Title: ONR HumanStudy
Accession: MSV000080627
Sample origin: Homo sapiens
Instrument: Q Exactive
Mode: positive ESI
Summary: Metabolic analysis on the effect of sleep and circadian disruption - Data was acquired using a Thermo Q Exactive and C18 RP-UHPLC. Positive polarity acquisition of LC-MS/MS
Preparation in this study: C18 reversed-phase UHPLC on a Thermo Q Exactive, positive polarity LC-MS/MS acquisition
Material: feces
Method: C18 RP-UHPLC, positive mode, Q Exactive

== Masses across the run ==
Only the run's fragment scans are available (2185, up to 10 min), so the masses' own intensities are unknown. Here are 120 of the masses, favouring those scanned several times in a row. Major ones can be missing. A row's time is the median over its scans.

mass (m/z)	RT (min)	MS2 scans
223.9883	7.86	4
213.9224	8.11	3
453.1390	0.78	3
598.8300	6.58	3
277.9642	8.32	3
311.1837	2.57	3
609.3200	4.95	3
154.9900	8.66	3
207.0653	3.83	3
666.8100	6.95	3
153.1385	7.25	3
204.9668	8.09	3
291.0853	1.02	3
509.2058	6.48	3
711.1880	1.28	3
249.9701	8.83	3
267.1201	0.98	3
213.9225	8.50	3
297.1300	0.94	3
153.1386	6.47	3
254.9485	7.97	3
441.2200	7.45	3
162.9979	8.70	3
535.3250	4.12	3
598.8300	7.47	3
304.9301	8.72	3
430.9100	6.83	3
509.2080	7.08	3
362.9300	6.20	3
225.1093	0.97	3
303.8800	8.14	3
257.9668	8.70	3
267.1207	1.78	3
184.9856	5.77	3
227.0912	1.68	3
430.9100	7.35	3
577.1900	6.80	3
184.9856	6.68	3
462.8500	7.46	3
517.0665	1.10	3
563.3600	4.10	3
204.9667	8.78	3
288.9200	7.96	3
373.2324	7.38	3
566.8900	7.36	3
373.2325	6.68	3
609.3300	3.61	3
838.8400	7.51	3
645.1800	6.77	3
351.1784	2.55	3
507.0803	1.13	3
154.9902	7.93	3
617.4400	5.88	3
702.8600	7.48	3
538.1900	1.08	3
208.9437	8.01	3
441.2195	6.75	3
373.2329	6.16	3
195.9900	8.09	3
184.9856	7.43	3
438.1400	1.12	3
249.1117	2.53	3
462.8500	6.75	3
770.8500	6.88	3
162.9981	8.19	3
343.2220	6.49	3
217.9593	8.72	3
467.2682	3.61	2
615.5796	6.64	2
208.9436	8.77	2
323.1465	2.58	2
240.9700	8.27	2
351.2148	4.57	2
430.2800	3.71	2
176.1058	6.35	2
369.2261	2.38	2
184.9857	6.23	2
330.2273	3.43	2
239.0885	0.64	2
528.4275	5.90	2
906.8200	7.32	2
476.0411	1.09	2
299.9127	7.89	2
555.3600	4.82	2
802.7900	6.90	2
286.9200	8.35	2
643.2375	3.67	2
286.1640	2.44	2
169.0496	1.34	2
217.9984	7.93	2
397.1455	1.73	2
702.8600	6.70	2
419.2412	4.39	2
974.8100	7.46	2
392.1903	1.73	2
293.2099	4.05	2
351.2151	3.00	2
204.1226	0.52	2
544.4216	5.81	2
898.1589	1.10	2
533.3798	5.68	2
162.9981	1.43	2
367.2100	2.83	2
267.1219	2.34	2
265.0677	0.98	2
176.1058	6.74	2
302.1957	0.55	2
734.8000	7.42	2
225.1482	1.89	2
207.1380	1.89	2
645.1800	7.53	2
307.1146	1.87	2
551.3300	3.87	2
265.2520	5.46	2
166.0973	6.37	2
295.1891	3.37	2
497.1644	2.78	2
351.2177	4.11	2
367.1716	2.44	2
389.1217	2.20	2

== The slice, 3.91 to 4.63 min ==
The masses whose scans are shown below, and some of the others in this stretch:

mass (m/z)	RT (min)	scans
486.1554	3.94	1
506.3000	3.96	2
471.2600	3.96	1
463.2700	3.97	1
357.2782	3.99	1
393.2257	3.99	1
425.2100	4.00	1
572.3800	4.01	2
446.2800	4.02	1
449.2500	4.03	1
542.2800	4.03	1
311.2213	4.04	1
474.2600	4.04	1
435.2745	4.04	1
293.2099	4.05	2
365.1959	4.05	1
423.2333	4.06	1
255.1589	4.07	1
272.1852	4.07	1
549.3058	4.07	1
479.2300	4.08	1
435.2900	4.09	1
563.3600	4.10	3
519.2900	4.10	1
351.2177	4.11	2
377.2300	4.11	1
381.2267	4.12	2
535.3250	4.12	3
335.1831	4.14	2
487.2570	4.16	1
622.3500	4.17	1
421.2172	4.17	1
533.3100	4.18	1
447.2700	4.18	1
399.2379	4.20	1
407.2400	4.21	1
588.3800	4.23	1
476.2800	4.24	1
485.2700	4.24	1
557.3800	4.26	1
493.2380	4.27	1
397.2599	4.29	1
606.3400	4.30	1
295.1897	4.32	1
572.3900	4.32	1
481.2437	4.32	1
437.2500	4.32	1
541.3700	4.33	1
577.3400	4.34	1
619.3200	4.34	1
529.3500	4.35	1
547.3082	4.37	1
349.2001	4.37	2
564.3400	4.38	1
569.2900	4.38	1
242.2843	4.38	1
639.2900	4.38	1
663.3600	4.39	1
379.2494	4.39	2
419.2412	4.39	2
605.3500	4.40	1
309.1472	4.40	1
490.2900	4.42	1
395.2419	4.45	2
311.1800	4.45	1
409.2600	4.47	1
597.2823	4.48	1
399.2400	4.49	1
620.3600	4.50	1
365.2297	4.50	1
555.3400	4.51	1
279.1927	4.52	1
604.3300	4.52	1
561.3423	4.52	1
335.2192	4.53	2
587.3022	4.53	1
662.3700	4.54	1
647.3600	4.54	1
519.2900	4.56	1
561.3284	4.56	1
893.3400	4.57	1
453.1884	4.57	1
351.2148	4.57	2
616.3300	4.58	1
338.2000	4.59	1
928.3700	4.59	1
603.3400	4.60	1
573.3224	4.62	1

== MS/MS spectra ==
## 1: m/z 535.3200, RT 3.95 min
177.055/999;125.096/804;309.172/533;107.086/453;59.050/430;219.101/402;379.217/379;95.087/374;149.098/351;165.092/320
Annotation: Low-mass fragments fit 107.086 C8H11+, 95.087 C7H11+, 59.050 C3H7O+. Formula: undetermined. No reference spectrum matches.

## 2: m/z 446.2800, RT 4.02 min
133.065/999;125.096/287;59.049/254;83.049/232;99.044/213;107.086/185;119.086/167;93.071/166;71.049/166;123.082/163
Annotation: Low-mass fragments fit 119.086 C9H11+, 107.086 C8H11+, 93.071 C7H9+, 59.049 C3H7O+. Formula: undetermined. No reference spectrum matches.

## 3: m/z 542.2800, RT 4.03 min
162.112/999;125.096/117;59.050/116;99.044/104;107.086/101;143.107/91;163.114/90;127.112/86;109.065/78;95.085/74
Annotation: Low-mass fragments fit 107.086 C8H11+, 95.085 C7H11+, 59.050 C3H7O+. Formula: undetermined. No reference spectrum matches.

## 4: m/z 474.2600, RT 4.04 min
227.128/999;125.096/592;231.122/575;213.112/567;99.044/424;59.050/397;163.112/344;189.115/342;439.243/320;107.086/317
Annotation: Tentative composition C21H42NNaO7P+. This spectrum alone may not be enough to confirm it. (p = 0.63).
Fragment ions:
- m/z 59.050 C3H7O+
- m/z 99.044 C5H7O2+
- m/z 107.086 C8H11+
- m/z 163.112 C11H15O+
- m/z 213.112 C11H17O4+
- m/z 227.128 C12H19O4+

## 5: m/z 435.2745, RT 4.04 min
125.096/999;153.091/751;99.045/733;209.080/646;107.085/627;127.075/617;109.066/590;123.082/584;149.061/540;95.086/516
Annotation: Composition C25H39O6+; not identified further. This scan alone may not settle the call. (p = 0.97).
Fragment ions:
- m/z 95.086 C7H11+
- m/z 99.045 C5H7O2+
- m/z 107.085 C8H11+
- m/z 109.066 C7H9O+
- m/z 127.075 C7H11O2+
- m/z 153.091 C9H13O2+
- m/z 209.080 C11H13O4+

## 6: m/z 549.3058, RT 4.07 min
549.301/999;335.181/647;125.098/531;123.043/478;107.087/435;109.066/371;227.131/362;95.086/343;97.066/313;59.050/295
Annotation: Tentative composition C28H46NaO9+. Another ion of the same compound would help confirm this. (p = 0.52).
Fragment ions:
- m/z 59.050 C3H7O+
- m/z 95.086 C7H11+
- m/z 97.066 C6H9O+
- m/z 107.087 C8H11+
- m/z 109.066 C7H9O+
- m/z 123.043 C7H7O2+
- m/z 335.181 C17H28NaO5+
- m/z 549.301 precursor

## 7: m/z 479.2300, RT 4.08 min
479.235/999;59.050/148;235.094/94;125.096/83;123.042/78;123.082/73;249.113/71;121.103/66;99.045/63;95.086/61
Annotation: Low-mass fragments fit 95.086 C7H11+, 59.050 C3H7O+. Formula: undetermined. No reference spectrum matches.

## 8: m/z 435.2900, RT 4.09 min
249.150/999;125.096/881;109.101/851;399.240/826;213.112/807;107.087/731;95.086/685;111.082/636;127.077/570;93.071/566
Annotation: Low-mass fragments fit 111.082 C7H11O+, 109.101 C8H13+, 107.087 C8H11+, 95.086 C7H11+, 93.071 C7H9+. Formula: undetermined. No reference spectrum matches.

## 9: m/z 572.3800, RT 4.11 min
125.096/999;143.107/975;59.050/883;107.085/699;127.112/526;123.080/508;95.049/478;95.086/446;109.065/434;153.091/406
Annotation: Low-mass fragments fit 107.085 C8H11+, 95.086 C7H11+, 59.050 C3H7O+. Formula: undetermined. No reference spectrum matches.

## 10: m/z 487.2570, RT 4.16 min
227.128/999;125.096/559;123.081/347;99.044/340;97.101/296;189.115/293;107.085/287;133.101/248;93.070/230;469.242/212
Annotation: Tentative composition C24H39O10+.
Fragment ions:
- m/z 93.070 C7H9+
- m/z 97.101 C7H13+
- m/z 99.044 C5H7O2+
- m/z 107.085 C8H11+
- m/z 133.101 C10H13+
- m/z 227.128 C12H19O4+
- m/z 469.242 C24H37O9+ (loss of H2O)

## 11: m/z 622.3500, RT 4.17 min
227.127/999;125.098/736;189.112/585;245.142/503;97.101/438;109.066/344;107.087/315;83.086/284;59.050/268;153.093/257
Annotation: Low-mass fragments fit 109.066 C7H9O+, 107.087 C8H11+, 97.101 C7H13+, 83.086 C6H11+, 59.050 C3H7O+. Formula: undetermined. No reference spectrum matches.

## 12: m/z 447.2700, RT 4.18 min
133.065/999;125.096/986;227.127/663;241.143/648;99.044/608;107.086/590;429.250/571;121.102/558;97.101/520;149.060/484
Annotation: Low-mass fragments fit 121.102 C9H13+, 107.086 C8H11+, 97.101 C7H13+. Ranked ion formulas (unconfirmed): C21H39N2O8+, score 0.12. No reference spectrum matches.

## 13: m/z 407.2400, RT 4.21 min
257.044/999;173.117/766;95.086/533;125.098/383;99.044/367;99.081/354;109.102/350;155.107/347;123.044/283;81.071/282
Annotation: Tentative composition C23H35O6+. Another ion of the same compound would help confirm this. (p = 0.58).
Fragment ions:
- m/z 81.071 C6H9+
- m/z 95.086 C7H11+
- m/z 99.044 C5H7O2+
- m/z 99.081 C6H11O+
- m/z 109.102 C8H13+
- m/z 123.044 C7H7O2+
- m/z 155.107 C9H15O2+
- m/z 173.117 C9H17O3+

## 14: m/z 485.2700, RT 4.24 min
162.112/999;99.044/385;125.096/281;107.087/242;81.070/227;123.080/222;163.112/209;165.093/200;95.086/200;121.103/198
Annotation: Low-mass fragments fit 121.103 C9H13+, 107.087 C8H11+, 95.086 C7H11+, 81.070 C6H9+. Formula: undetermined. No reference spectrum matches.

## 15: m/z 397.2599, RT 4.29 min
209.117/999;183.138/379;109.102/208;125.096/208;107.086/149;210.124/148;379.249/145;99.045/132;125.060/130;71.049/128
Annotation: Tentative composition C22H37O6+. Another ion of the same compound would help confirm this. (p = 0.72).
Fragment ions:
- m/z 71.049 C4H7O+
- m/z 99.045 C5H7O2+
- m/z 107.086 C8H11+
- m/z 109.102 C8H13+
- m/z 125.060 C7H9O2+
- m/z 183.138 C11H19O2+
- m/z 209.117 C12H17O3+
- m/z 379.249 C22H35O5+ (loss of H2O)

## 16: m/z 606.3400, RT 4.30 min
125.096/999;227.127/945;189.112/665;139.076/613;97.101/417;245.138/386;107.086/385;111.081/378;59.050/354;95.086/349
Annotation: Low-mass fragments fit 107.086 C8H11+, 97.101 C7H13+, 95.086 C7H11+, 59.050 C3H7O+. Formula: undetermined. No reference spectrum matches.

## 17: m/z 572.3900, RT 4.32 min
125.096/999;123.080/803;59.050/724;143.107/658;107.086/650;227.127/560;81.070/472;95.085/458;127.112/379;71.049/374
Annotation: Low-mass fragments fit 107.086 C8H11+, 95.085 C7H11+, 81.070 C6H9+, 59.050 C3H7O+. Ranked ion formulas (unconfirmed): C29H54N3O8+, score 0.09. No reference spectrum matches.

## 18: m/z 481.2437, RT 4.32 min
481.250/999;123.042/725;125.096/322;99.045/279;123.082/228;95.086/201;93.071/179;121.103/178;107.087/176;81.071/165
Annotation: Low-mass fragments fit 121.103 C9H13+, 107.087 C8H11+, 99.045 C5H7O2+, 95.086 C7H11+, 93.071 C7H9+, 81.071 C6H9+. Formula: undetermined. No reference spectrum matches.

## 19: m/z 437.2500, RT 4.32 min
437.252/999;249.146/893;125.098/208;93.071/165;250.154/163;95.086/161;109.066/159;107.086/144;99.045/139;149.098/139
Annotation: Tentative composition C22H38NaO7+. Another ion of the same compound would help confirm this. (p = 0.73).
Fragment ions:
- m/z 93.071 C7H9+
- m/z 95.086 C7H11+
- m/z 99.045 C5H7O2+
- m/z 107.086 C8H11+
- m/z 109.066 C7H9O+
- m/z 249.146 C13H22NaO3+
- m/z 437.252 precursor

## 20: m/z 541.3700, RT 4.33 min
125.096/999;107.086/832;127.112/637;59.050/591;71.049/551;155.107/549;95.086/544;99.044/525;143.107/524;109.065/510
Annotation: Tentative composition C30H53O8+. (p = 0.56).
Fragment ions:
- m/z 59.050 C3H7O+
- m/z 71.049 C4H7O+
- m/z 95.086 C7H11+
- m/z 99.044 C5H7O2+
- m/z 107.086 C8H11+
- m/z 109.065 C7H9O+
- m/z 127.112 C8H15O+
- m/z 143.107 C8H15O2+
- m/z 155.107 C9H15O2+

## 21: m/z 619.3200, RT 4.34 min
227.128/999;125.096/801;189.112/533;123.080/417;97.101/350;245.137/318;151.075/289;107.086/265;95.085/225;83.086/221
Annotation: Low-mass fragments fit 107.086 C8H11+, 97.101 C7H13+, 95.085 C7H11+, 83.086 C6H11+. Formula: undetermined. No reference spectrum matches.

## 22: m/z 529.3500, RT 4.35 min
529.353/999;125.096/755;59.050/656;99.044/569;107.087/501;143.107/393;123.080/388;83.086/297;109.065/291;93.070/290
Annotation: Low-mass fragments fit 107.087 C8H11+, 93.070 C7H9+, 83.086 C6H11+, 59.050 C3H7O+. Ranked ion formulas (unconfirmed): C32H49O6+, score 0.50. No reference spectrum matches.

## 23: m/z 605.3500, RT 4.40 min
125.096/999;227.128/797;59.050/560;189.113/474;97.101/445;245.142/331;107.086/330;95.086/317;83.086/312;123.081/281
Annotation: C30H53O12+; most likely C30H52O12 as [M+H]+. No structure assigned. (p = 0.77).
Fragment ions:
- m/z 59.050 C3H7O+
- m/z 83.086 C6H11+
- m/z 95.086 C7H11+
- m/z 97.101 C7H13+
- m/z 107.086 C8H11+
- m/z 189.113 C9H17O4+
- m/z 227.128 C12H19O4+

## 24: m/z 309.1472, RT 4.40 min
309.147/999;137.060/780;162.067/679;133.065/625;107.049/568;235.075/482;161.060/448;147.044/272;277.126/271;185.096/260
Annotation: Composition C20H21O3+; not identified further. (p = 0.98).
Fragment ions:
- m/z 107.049 C7H7O+
- m/z 133.065 C9H9O+
- m/z 137.060 C8H9O2+
- m/z 147.044 C9H7O2+
- m/z 161.060 C10H9O2+
- m/z 185.096 C13H13O+
- m/z 235.075 C16H11O2+ (loss of C4H10O)
- m/z 309.147 precursor

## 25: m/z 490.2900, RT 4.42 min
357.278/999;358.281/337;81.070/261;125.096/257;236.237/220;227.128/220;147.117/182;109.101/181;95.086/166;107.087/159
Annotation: Low-mass fragments fit 147.117 C11H15+, 109.101 C8H13+, 107.087 C8H11+, 95.086 C7H11+, 81.070 C6H9+. Formula: undetermined. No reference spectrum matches.

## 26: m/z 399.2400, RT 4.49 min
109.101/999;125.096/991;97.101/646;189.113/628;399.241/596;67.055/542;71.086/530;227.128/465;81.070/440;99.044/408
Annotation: Composition C21H35O7+; not identified further. (p = 0.94).
Fragment ions:
- m/z 67.055 C5H7+
- m/z 71.086 C5H11+
- m/z 81.070 C6H9+
- m/z 97.101 C7H13+
- m/z 99.044 C5H7O2+
- m/z 109.101 C8H13+
- m/z 189.113 C9H17O4+
- m/z 227.128 C12H19O4+
- m/z 399.241 precursor

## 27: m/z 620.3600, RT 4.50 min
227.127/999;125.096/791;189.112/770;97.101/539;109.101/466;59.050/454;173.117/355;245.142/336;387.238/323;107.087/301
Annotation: Tentative composition C30H54NO12+. This scan alone may not settle the call. (p = 0.84).
Fragment ions:
- m/z 59.050 C3H7O+
- m/z 97.101 C7H13+
- m/z 107.087 C8H11+
- m/z 109.101 C8H13+
- m/z 173.117 C9H17O3+
- m/z 189.112 C9H17O4+
- m/z 227.127 C12H19O4+
- m/z 387.238 C20H35O7+

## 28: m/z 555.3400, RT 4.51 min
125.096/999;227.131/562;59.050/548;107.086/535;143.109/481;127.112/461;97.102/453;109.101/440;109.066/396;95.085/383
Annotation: Low-mass fragments fit 109.101 C8H13+, 109.066 C7H9O+, 107.086 C8H11+, 97.102 C7H13+, 95.085 C7H11+, 59.050 C3H7O+. Formula: undetermined. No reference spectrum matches.

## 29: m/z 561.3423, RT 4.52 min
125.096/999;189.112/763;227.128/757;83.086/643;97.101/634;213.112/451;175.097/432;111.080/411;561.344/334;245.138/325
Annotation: Low-mass fragments fit 97.101 C7H13+, 83.086 C6H11+. Ranked ion formulas (unconfirmed): C32H49O8+, score 0.21. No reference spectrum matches.

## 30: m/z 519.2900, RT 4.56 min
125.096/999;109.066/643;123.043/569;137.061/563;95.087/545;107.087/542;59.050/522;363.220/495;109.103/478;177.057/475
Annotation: Low-mass fragments fit 109.103 C8H13+, 109.066 C7H9O+, 107.087 C8H11+, 95.087 C7H11+, 59.050 C3H7O+. Formula: undetermined. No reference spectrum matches.

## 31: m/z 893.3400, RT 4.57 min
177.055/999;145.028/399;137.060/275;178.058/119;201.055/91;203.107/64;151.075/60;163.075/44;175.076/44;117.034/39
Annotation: Composition C50H53O15+; not identified further. (p = 0.94).
Fragment ions:
- m/z 137.060 C8H9O2+
- m/z 145.028 C9H5O2+
- m/z 151.075 C9H11O2+
- m/z 163.075 C10H11O2+
- m/z 175.076 C11H11O2+
- m/z 177.055 C10H9O3+
- m/z 201.055 C12H9O3+
- m/z 203.107 C13H15O2+

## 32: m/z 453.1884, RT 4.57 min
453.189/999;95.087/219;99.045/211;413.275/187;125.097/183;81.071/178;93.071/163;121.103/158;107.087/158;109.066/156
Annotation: Composition C24H30NaO7+; not identified further. Another ion of the same compound would help confirm this. (p = 0.96).
Fragment ions:
- m/z 81.071 C6H9+
- m/z 93.071 C7H9+
- m/z 95.087 C7H11+
- m/z 99.045 C5H7O2+
- m/z 107.087 C8H11+
- m/z 109.066 C7H9O+
- m/z 453.189 precursor

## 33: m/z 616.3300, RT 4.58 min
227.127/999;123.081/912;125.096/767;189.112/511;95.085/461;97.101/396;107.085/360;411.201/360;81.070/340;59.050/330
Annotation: Low-mass fragments fit 107.085 C8H11+, 97.101 C7H13+, 95.085 C7H11+, 81.070 C6H9+, 59.050 C3H7O+. Formula: undetermined. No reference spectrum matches.

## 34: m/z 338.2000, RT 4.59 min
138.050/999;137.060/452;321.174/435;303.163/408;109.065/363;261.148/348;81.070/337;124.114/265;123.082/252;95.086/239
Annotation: Losses from the precursor: NH3 to 321.174, H2O + NH3 to 303.163. Low-mass fragments fit 95.086 C7H11+, 81.070 C6H9+. Ranked ion formulas (unconfirmed): C15H32NO5S+, score 0.25. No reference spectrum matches.

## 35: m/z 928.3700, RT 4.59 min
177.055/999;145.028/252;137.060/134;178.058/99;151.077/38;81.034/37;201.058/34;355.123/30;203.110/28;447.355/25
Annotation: C50H58NO16+; most likely C50H54O16 as [M+NH4]+. No structure assigned. (p = 0.97).
Fragment ions:
- m/z 137.060 C8H9O2+
- m/z 145.028 C9H5O2+
- m/z 177.055 C10H9O3+

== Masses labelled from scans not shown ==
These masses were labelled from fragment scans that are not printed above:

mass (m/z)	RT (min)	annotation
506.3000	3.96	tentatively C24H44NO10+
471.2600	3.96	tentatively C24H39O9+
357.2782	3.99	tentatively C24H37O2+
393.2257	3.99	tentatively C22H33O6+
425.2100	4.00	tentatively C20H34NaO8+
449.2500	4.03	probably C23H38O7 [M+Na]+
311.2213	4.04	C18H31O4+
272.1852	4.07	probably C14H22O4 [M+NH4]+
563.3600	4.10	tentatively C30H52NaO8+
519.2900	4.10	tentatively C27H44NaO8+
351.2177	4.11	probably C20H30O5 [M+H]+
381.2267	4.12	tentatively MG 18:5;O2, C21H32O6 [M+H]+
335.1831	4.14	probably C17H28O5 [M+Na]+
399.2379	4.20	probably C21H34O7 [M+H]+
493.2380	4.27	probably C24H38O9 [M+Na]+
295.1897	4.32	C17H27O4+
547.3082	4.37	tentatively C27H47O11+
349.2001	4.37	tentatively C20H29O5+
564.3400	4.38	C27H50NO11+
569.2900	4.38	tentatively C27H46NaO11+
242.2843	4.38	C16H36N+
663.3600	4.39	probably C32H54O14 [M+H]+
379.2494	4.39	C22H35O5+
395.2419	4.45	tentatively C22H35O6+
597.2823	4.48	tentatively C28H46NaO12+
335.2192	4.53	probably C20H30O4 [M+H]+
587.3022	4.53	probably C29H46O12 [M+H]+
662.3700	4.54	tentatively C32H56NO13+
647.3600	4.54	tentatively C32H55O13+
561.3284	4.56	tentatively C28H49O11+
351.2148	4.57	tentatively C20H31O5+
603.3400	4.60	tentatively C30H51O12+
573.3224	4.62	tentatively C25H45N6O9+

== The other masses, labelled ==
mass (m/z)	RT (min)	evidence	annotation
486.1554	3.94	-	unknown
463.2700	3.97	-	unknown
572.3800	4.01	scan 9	unknown
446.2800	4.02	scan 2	unknown
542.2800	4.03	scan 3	unknown
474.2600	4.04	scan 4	tentatively C21H42NNaO7P+
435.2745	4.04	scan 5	probably C25H39O6+
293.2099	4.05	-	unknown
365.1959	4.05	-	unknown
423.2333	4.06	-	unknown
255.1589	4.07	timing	probably [M+H]+ of the molecule that gives 272.1852 (C14H22O4)
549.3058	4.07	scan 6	tentatively C28H46NaO9+
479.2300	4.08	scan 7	unknown
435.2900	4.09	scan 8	unknown
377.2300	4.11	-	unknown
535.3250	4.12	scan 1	unknown
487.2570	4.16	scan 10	tentatively C24H39O10+
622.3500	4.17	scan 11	unknown
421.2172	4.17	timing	probably [M+Na]+ of the molecule that gives 399.2379 (C21H34O7)
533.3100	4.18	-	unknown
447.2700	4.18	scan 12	unknown
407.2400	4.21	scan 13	tentatively C23H35O6+
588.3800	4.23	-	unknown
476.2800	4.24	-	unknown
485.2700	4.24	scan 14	unknown
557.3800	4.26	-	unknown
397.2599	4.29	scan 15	tentatively C22H37O6+
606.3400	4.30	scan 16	unknown
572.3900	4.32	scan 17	unknown
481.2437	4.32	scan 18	unknown
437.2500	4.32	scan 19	tentatively C22H38NaO7+
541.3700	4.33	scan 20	tentatively C30H53O8+
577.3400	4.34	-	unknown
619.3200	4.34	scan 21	unknown
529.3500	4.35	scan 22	unknown
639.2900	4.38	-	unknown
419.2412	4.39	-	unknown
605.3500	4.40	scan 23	probably C30H52O12 [M+H]+
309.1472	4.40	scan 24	C20H21O3+
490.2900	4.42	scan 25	unknown
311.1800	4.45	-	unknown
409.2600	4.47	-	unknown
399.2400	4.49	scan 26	C21H35O7+
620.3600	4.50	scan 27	tentatively C30H54NO12+
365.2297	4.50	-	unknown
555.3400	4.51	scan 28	unknown
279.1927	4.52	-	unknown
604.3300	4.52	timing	probably [M+NH4]+ of the molecule that gives 587.3022 (C29H46O12)
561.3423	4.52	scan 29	unknown
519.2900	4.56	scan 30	unknown
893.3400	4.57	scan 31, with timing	probably [M+H-H2O]+ of the molecule that gives 928.3700 (C50H54O16)
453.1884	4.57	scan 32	probably C24H30NaO7+
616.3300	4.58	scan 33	unknown
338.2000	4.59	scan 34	unknown
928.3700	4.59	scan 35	probably C50H54O16 [M+NH4]+

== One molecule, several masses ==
- At 4.07 min, 2 masses probably come from one molecule, C14H22O4: 272.1852 [M+NH4]+ and 255.1589 [M+H]+.
- At 4.20 min, 2 masses probably come from one molecule, C21H34O7: 399.2379 [M+H]+ and 421.2172 [M+Na]+.
- At 4.53 min, 2 masses probably come from one molecule, C29H46O12: 587.3022 [M+H]+ and 604.3300 [M+NH4]+.
- At 4.59 min, 2 masses probably come from one molecule, C50H54O16: 928.3700 [M+NH4]+ and 893.3400 [M+H-H2O]+.